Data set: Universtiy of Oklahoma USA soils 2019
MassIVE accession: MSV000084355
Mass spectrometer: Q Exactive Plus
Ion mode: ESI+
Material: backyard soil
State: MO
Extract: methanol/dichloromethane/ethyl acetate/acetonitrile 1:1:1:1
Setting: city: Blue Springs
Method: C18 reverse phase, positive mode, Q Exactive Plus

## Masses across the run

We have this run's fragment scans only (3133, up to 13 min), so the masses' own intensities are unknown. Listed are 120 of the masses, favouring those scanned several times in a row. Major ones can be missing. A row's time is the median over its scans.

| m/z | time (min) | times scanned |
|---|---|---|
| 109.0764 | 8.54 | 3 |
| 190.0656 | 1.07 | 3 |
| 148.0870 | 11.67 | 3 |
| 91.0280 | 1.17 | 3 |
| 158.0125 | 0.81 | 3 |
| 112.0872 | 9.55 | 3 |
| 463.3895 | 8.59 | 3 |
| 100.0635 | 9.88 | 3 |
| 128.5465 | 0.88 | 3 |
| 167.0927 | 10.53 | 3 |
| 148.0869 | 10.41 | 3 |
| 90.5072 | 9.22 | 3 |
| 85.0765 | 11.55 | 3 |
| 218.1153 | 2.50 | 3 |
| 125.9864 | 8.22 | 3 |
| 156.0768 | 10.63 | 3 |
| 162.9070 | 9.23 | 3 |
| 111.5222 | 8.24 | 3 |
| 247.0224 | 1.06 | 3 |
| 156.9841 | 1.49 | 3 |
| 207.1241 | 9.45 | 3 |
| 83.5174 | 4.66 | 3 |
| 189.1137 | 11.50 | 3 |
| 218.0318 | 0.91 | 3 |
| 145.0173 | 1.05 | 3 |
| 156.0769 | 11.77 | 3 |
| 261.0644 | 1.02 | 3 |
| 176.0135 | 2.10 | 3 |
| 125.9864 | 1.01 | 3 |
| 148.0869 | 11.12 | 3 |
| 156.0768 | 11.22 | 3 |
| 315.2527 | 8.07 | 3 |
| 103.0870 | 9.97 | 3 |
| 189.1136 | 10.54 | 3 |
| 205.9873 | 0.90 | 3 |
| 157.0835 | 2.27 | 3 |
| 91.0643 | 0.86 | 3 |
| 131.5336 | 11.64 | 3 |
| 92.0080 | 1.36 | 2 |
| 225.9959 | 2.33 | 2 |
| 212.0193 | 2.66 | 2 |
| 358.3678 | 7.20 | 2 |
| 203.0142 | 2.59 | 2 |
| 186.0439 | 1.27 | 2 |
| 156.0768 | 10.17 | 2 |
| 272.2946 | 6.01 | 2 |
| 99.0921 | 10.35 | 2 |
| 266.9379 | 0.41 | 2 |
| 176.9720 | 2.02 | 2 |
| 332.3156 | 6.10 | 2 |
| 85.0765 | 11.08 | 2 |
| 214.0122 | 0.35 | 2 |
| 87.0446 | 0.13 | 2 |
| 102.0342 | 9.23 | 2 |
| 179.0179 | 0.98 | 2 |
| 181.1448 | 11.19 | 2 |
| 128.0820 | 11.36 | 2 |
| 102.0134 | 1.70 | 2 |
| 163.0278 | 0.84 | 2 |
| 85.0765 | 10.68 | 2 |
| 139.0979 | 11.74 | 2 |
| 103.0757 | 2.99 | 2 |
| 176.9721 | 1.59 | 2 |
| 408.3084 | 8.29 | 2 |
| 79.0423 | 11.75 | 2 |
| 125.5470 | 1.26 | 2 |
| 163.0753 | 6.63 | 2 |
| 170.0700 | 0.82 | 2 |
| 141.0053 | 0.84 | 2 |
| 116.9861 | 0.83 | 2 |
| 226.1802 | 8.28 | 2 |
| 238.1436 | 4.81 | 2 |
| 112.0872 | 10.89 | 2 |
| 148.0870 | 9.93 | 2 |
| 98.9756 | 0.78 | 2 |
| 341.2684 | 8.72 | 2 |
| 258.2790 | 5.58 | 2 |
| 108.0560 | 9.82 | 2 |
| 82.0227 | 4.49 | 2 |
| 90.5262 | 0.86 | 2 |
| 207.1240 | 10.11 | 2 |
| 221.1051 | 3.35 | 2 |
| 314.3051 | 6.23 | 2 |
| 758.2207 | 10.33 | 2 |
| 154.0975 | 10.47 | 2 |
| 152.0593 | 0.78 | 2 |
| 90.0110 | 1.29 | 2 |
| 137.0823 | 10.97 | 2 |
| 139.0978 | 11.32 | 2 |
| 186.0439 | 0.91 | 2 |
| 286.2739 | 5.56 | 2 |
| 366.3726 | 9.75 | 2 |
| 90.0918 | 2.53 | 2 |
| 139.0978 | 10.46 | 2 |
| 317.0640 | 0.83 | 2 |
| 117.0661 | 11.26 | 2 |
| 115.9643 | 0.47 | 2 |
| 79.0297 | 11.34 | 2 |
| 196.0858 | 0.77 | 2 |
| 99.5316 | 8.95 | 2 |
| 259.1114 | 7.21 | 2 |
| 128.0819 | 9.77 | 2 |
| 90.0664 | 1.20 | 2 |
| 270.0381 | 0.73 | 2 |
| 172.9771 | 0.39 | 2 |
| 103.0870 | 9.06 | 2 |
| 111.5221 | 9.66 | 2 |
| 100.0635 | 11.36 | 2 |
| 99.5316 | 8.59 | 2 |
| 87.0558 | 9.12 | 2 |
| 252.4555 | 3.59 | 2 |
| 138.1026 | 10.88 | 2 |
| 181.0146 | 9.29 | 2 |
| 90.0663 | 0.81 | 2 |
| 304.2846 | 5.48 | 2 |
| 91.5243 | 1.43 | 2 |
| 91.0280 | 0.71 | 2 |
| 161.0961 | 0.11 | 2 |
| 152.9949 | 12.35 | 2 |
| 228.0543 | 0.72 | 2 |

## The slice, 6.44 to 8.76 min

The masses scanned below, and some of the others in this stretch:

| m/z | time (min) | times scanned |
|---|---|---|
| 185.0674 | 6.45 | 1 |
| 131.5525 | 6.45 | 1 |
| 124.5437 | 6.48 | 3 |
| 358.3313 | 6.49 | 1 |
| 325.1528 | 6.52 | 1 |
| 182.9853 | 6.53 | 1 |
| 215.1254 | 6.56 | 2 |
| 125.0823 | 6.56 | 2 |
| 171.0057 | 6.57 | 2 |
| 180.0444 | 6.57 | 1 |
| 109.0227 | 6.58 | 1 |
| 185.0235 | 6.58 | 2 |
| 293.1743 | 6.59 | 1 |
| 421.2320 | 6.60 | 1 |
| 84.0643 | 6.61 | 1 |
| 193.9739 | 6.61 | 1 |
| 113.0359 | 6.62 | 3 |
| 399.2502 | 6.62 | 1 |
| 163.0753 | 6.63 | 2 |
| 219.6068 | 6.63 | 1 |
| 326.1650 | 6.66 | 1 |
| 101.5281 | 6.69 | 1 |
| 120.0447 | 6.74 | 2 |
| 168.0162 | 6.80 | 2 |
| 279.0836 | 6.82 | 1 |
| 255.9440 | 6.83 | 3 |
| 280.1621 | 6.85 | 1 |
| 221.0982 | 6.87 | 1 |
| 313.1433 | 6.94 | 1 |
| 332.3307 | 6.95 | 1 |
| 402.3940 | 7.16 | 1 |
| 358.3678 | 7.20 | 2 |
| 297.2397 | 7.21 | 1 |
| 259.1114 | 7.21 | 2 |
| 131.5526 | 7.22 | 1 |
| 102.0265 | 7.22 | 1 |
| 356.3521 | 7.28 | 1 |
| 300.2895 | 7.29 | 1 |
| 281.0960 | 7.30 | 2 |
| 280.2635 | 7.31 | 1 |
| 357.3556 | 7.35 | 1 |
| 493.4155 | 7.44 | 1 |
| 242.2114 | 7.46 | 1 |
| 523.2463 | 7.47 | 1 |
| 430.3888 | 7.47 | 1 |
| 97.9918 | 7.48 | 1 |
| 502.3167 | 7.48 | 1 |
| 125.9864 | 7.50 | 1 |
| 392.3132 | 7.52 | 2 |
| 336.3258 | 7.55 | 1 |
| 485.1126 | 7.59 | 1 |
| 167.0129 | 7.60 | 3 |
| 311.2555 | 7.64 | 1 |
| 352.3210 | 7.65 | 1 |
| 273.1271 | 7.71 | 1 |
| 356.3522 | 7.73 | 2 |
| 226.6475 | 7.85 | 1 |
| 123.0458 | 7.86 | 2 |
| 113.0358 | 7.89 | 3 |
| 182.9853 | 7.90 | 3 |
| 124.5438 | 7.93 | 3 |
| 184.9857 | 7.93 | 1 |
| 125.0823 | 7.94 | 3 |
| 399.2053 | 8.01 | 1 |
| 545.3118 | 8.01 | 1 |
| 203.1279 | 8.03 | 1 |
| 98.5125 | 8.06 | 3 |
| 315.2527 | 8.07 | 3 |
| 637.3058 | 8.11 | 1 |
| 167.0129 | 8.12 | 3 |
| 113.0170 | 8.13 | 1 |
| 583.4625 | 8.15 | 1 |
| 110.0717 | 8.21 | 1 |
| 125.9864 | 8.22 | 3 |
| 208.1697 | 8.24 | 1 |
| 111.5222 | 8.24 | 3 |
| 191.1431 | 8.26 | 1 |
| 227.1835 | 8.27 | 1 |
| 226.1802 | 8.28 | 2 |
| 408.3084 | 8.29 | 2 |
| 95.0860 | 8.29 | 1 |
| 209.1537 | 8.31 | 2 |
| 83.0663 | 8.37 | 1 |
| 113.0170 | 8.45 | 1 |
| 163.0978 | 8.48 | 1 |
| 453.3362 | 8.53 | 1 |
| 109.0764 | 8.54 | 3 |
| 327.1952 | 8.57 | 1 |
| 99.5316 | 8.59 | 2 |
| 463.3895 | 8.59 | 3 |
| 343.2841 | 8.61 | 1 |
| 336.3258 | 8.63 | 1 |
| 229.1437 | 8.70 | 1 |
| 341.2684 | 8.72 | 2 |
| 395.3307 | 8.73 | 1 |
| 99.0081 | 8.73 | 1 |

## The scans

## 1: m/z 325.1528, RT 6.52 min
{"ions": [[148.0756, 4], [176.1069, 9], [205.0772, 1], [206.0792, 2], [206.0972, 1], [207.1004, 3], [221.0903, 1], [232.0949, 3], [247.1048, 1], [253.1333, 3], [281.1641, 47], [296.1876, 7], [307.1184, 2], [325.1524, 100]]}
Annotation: Precursor loses CO2 to 281.1641. C17H22N2NaO3+; most likely C17H22N2O3 as [M+Na]+. No structure assigned. Estimated probability 0.84.
Structure candidates for C17H22N2O3 [M+Na]+, most likely first: trichostatin A, CC(C=CC(=O)NO)=CC(C)C(=O)c1ccc(N(C)C)cc1: 0.14; none of these: 0.86

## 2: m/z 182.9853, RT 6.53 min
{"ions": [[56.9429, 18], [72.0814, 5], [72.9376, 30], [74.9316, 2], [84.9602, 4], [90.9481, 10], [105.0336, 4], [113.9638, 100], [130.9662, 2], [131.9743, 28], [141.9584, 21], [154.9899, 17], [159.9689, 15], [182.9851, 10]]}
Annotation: Reads as inorganic or metal-containing ion. Estimated probability 0.80.

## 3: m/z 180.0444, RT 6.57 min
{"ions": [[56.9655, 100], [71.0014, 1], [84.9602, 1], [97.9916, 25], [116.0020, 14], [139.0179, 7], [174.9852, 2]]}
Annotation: Reads as calcium adduct ion (CaC6H10N3O+). Estimated probability 0.59.

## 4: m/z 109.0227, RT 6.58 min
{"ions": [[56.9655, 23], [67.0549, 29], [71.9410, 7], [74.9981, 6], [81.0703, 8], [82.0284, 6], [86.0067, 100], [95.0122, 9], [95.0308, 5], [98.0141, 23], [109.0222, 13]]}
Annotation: No formula scored well. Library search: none.

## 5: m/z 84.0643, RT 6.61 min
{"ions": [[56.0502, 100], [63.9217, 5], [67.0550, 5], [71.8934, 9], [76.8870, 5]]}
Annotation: No formula scored well. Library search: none.

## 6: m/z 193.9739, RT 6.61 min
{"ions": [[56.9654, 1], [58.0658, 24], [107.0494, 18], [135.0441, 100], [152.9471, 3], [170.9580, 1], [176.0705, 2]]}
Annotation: No formula scored well. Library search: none.

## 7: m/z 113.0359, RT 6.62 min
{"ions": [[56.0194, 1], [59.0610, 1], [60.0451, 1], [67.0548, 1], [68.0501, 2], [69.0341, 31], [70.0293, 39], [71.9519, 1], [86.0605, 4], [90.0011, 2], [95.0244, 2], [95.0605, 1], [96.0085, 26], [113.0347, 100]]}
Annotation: Precursor loses NH3 to 96.0085, HNCO to 70.0293. [M+H]+ of C4H4N2O2; best candidate, uncertain: Uracil, O=c1cc[nH]c(=O)[nH]1. Estimated probability 0.52.
Structure candidates for C4H4N2O2 [M+H]+, most likely first: Uracil, O=c1cc[nH]c(=O)[nH]1: 0.52; none of these: 0.48

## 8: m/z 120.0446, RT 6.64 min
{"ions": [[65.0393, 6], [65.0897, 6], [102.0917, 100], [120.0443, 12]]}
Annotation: Tentative composition C7H6NO+.

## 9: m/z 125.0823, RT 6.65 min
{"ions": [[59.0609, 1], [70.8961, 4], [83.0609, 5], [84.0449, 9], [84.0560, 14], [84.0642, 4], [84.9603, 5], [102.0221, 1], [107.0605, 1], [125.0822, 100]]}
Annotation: By mass alone: 84.0560 C3H6N3+, 84.0449 C4H6NO+, 83.0609 C4H7N2+. Possible markers: 84.0449 (glutamate or glutamine fragment). No formula scored well. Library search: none.

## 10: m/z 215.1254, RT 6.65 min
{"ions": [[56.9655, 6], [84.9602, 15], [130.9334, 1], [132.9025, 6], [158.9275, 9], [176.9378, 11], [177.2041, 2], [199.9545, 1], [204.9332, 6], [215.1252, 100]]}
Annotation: Reads as inorganic or metal-containing ion. Estimated probability 0.80.

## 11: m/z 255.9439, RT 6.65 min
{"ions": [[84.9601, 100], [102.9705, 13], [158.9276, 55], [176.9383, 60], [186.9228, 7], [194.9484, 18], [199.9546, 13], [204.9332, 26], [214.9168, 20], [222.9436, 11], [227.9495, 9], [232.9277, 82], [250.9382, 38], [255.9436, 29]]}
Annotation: Reads as inorganic or metal-containing ion. Estimated probability 0.80.

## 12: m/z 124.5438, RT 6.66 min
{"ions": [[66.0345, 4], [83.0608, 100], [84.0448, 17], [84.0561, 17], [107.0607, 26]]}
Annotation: No formula scored well. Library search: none.

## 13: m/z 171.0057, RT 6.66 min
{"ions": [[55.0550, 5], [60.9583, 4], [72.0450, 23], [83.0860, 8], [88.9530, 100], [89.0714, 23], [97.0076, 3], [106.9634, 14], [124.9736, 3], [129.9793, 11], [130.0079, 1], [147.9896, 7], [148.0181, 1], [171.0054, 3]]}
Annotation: No formula scored well. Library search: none.

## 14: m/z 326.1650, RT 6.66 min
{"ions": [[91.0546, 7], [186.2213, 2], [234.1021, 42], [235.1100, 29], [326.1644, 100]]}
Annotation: Fragment formulas: 234.1021 C15H12N3+, 91.0546 C7H7+. Tentative composition C22H20N3+. Estimated probability 0.78.

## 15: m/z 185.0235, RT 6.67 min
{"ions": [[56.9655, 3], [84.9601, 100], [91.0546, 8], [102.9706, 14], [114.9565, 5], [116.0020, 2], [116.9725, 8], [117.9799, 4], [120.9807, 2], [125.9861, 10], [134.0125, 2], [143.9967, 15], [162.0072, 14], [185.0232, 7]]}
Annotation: Reads as calcium adduct ion (CaC5H9N2O3+). Estimated probability 0.93.

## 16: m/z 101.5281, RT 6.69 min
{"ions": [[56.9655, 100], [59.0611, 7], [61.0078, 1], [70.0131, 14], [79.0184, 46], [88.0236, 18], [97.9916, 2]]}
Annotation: No formula scored well. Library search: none.

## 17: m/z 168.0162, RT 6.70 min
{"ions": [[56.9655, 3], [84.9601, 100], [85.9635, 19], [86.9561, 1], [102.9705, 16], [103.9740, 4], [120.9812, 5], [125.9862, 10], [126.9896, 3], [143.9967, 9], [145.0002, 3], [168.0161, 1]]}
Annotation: Reads as inorganic or metal-containing ion. Estimated probability 0.80.

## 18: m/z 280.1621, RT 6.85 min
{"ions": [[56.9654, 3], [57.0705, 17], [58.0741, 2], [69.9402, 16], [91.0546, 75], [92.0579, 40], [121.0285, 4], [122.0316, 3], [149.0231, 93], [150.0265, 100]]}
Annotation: Composition C16H23O4+; not identified further. What was isolated is the M+1 isotope of that ion. Estimated probability 0.98.

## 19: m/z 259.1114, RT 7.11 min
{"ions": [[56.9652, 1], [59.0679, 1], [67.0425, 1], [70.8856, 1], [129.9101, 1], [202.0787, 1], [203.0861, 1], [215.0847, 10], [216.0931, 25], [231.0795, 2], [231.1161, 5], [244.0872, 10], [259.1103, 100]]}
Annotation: Precursor loses CO to 231.1161. Candidate ion formulas, none certain: C11H19N2O3S+ 0.76. The first would be C11H18N2O3S as [M+H]+. Under C11H19N2O3S+: fragment formulas: 231.1161 C10H19N2O2S+, 231.0795 C9H15N2O3S+, 215.0847 C9H15N2O2S+, 203.0861 C8H15N2O2S+. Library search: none.

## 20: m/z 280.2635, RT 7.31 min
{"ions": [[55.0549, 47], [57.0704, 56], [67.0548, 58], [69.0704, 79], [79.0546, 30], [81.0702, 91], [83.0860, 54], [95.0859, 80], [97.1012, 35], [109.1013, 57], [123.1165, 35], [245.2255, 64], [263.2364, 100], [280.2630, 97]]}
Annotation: Precursor loses NH3 to 263.2364. Tentatively the lipid FA 18:2 amide (C18H33NO, [M+H]+). Estimated probability 0.65.

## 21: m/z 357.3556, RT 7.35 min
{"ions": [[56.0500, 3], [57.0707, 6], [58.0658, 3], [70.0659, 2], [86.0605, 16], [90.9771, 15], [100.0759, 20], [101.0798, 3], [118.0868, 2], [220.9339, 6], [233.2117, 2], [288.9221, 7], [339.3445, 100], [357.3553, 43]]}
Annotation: Precursor loses H2O to 339.3445. Composition C22H46NO2+; not identified further. What was isolated is the M+1 isotope of that ion.

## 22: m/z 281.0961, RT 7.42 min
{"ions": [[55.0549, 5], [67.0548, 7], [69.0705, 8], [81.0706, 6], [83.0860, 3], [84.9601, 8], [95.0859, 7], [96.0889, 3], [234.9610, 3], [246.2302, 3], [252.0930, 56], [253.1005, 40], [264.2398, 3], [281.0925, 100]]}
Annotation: Precursor loses CO to 253.1005. Tentative composition C21H13O+.

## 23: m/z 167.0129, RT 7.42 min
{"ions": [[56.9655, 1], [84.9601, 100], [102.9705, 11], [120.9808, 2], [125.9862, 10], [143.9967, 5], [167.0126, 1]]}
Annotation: Reads as inorganic or metal-containing ion. Estimated probability 0.80.

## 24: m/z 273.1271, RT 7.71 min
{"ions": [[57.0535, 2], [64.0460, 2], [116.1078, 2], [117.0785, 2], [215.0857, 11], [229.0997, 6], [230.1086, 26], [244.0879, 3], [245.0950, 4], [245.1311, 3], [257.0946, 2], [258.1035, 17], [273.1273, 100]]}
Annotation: Precursor loses C2H4 to 245.0950. Tentative composition C20H17O+. Estimated probability 0.81.

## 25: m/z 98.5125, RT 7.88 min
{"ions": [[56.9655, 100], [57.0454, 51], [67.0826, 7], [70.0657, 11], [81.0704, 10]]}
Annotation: No formula scored well. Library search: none.

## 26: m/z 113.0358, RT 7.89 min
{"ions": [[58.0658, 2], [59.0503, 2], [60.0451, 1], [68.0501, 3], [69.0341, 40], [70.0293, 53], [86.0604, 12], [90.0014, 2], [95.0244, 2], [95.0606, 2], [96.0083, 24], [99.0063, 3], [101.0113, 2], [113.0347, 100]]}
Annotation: Precursor loses NH3 to 96.0083, HNCO to 70.0293. Fragment formulas: 96.0083 C4H2NO2+, 70.0293 C3H4NO+. [M+H]+ of C4H4N2O2; best candidate, uncertain: Uracil, O=c1cc[nH]c(=O)[nH]1. Estimated probability 0.52.
Structure candidates for C4H4N2O2 [M+H]+, most likely first: Uracil, O=c1cc[nH]c(=O)[nH]1: 0.52; none of these: 0.48

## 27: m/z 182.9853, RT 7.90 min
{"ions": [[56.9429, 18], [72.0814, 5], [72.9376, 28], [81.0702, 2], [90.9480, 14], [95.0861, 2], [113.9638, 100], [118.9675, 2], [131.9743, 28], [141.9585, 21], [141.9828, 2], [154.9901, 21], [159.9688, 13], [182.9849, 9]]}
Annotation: Reads as inorganic or metal-containing ion. Estimated probability 0.80.

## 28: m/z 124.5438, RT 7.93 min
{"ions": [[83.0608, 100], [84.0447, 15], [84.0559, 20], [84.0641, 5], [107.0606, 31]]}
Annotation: No formula scored well. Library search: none.

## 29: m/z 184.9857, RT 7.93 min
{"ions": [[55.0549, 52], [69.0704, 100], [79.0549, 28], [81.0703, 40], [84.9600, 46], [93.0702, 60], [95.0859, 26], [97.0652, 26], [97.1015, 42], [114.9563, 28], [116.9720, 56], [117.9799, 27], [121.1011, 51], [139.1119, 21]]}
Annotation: Reads as inorganic or metal-containing ion. This scan alone may not settle the call. Estimated probability 0.78.

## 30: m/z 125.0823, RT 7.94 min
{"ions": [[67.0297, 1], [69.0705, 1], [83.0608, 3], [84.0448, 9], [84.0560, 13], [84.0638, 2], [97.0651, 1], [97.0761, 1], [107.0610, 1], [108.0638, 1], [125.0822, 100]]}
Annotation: By mass alone: 97.0761 C5H9N2+, 84.0560 C3H6N3+, 84.0448 C4H6NO+, 83.0608 C4H7N2+, 69.0705 C5H9+. Possible markers: 84.0448 (glutamate or glutamine fragment). No formula scored well. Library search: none.

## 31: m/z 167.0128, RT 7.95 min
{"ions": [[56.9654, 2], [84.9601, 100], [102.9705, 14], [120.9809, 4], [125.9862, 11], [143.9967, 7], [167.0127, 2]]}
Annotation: Reads as inorganic or metal-containing ion. Estimated probability 0.80.

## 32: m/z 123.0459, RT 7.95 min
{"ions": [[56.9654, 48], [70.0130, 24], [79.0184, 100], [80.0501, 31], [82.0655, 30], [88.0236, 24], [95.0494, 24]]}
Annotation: By mass alone: 95.0494 C6H7O+, 79.0184 C5H3O+. No formula scored well. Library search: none.

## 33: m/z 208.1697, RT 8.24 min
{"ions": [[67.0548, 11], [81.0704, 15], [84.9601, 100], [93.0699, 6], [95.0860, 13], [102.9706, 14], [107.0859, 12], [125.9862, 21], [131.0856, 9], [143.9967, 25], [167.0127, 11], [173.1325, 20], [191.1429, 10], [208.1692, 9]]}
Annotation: Precursor loses H2O + NH3 to 173.1325. Fragments: 173.1325 C13H17+, 95.0860 C7H11+, 81.0704 C6H9+. Tentative composition C13H22NO+. Some main peaks are unassigned, so the spectrum may be mixed.

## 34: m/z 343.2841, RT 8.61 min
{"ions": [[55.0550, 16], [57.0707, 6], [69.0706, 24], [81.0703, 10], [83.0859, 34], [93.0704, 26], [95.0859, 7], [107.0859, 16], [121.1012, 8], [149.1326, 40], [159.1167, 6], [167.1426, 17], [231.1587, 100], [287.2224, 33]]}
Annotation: Precursor loses C4H8 to 287.2224. Peaks explained: 287.2224 C16H31O4+, 231.1587 C12H23O4+, 149.1326 C11H17+, 83.0859 C6H11+. [M+H]+ of C20H38O4; a weak lead is dibutyl dodecanedioate, CCCCOC(=O)CCCCCCCCCCC(=O)OCCCC or something close to it. Estimated probability 0.52.
Structure candidates for C20H38O4 [M+H]+, most likely first: dibutyl dodecanedioate, CCCCOC(=O)CCCCCCCCCCC(=O)OCCCC: 0.39; none of these: 0.61

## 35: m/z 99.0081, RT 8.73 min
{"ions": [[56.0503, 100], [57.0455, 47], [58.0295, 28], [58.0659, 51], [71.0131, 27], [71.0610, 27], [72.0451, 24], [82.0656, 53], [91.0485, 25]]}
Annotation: Precursor loses CO to 71.0131. Tentative composition C4H3O3+. This ion alone may not settle the call.

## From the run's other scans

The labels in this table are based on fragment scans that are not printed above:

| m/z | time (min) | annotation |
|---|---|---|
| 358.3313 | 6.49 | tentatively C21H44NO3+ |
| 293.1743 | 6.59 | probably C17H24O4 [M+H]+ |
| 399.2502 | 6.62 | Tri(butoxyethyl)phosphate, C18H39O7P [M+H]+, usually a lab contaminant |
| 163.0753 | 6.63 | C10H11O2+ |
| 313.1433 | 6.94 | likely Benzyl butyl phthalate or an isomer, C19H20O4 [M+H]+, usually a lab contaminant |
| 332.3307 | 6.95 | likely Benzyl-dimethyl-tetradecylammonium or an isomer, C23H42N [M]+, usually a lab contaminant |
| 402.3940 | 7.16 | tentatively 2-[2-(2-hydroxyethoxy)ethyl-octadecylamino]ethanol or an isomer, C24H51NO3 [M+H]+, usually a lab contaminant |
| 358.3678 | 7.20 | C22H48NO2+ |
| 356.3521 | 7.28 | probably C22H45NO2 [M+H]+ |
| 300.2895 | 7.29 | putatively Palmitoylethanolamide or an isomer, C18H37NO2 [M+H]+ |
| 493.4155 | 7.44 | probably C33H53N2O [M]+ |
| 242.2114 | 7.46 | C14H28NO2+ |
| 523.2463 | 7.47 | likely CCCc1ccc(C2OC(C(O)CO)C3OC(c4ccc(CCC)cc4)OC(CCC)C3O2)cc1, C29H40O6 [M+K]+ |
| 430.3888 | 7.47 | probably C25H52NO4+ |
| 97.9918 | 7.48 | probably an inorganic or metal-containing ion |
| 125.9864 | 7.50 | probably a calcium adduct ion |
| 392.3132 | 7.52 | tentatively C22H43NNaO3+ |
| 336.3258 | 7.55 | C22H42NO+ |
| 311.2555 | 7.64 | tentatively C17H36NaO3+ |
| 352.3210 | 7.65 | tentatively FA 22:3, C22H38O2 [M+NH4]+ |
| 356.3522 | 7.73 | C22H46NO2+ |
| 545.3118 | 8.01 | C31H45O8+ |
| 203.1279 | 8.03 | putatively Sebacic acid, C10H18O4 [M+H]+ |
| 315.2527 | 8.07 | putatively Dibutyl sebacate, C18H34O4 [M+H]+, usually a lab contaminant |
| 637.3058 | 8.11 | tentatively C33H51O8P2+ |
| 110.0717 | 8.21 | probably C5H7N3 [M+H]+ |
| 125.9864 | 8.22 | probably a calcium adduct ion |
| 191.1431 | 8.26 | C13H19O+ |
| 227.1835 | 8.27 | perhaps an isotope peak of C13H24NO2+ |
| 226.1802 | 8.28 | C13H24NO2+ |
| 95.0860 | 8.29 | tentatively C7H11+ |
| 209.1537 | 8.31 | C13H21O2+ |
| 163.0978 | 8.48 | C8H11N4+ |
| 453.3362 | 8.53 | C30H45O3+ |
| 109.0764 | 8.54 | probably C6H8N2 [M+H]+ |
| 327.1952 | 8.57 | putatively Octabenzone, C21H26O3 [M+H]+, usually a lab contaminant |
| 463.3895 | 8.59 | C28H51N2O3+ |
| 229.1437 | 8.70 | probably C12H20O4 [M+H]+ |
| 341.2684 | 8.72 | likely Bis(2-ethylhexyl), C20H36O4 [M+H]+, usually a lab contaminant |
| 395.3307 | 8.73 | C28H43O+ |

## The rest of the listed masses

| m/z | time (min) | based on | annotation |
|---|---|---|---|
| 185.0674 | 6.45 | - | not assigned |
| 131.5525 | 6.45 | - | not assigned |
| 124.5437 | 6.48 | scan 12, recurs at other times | not assigned (perhaps background, or a peak's tail) |
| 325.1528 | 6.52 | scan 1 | probably C17H22N2O3 [M+Na]+ |
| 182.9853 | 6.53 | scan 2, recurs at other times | probably an inorganic or metal-containing ion (perhaps background, or a peak's tail) |
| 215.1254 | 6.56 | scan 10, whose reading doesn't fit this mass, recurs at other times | not assigned (perhaps background, or a peak's tail) |
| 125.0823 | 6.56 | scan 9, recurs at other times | not assigned (perhaps background, or a peak's tail) |
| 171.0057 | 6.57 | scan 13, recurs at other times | not assigned (perhaps background, or a peak's tail) |
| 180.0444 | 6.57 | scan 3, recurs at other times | probably a calcium adduct ion (perhaps background, or a peak's tail) |
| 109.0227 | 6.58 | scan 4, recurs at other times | not assigned (perhaps background, or a peak's tail) |
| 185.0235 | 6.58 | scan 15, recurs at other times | probably a calcium adduct ion (perhaps background, or a peak's tail) |
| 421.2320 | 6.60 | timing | probably [M+Na]+ of the molecule that gives 399.2502 (Tri(butoxyethyl)phosphate), usually a lab contaminant |
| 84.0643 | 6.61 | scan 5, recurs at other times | not assigned (perhaps background, or a peak's tail) |
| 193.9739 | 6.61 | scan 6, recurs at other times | not assigned (perhaps background, or a peak's tail) |
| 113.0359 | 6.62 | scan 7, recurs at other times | tentatively Uracil, C4H4N2O2 [M+H]+ (perhaps background, or a peak's tail) |
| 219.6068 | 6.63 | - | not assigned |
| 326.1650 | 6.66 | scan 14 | tentatively C22H20N3+ |
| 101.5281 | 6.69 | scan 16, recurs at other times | not assigned (perhaps background, or a peak's tail) |
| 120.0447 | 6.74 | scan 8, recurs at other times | tentatively C7H6NO+ (perhaps background, or a peak's tail) |
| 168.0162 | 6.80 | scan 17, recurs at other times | probably an inorganic or metal-containing ion (perhaps background, or a peak's tail) |
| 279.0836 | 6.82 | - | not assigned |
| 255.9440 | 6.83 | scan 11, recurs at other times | probably an inorganic or metal-containing ion (perhaps background, or a peak's tail) |
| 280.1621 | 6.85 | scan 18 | perhaps an isotope peak of C16H23O4+ |
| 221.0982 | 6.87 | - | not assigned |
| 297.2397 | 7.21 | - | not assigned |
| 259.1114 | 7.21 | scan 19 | not assigned |
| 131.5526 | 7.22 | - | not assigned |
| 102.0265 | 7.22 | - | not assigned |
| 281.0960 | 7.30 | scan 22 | tentatively C21H13O+ |
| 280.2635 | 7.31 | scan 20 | tentatively FA 18:2 amide, C18H33NO [M+H]+ |
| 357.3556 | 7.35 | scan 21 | perhaps an isotope peak of C22H46NO2+ |
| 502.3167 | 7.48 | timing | probably [M+NH4]+ of the molecule that gives 523.2463 (C29H40O6) |
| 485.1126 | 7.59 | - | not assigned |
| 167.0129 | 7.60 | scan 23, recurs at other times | probably an inorganic or metal-containing ion (perhaps background, or a peak's tail) |
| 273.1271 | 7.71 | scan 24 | tentatively C20H17O+ |
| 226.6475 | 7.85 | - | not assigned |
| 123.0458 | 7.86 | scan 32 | not assigned |
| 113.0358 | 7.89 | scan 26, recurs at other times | tentatively Uracil, C4H4N2O2 [M+H]+ (perhaps background, or a peak's tail) |
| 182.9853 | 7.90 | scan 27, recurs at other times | probably an inorganic or metal-containing ion (perhaps background, or a peak's tail) |
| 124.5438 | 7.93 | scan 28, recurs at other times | not assigned (perhaps background, or a peak's tail) |
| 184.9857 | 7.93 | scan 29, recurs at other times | probably an inorganic or metal-containing ion (perhaps background, or a peak's tail) |
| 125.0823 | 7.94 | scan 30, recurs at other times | not assigned (perhaps background, or a peak's tail) |
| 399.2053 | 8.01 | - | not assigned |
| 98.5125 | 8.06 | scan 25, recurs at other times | not assigned (perhaps background, or a peak's tail) |
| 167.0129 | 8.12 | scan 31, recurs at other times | probably an inorganic or metal-containing ion (perhaps background, or a peak's tail) |
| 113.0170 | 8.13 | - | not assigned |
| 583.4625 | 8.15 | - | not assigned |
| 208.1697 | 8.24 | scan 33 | tentatively C13H22NO+ (the spectrum may be mixed) |
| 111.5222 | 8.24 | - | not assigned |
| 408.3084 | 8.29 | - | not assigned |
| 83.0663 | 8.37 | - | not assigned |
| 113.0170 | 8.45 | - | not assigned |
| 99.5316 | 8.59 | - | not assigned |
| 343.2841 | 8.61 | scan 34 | tentatively dibutyl dodecanedioate or an isomer, C20H38O4 [M+H]+, usually a lab contaminant |
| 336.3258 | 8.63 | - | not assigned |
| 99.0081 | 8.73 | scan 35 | tentatively C4H3O3+ |

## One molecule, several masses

- At 6.62 min, 2 masses probably come from one molecule, Tri(butoxyethyl)phosphate (C18H39O7P), usually a lab contaminant: 399.2502 [M+H]+ and 421.2320 [M+Na]+.
- At 7.47 min, 2 masses probably come from one molecule, likely CCCc1ccc(C2OC(C(O)CO)C3OC(c4ccc(CCC)cc4)OC(CCC)C3O2)cc1 (C29H40O6): 523.2463 [M+K]+ and 502.3167 [M+NH4]+.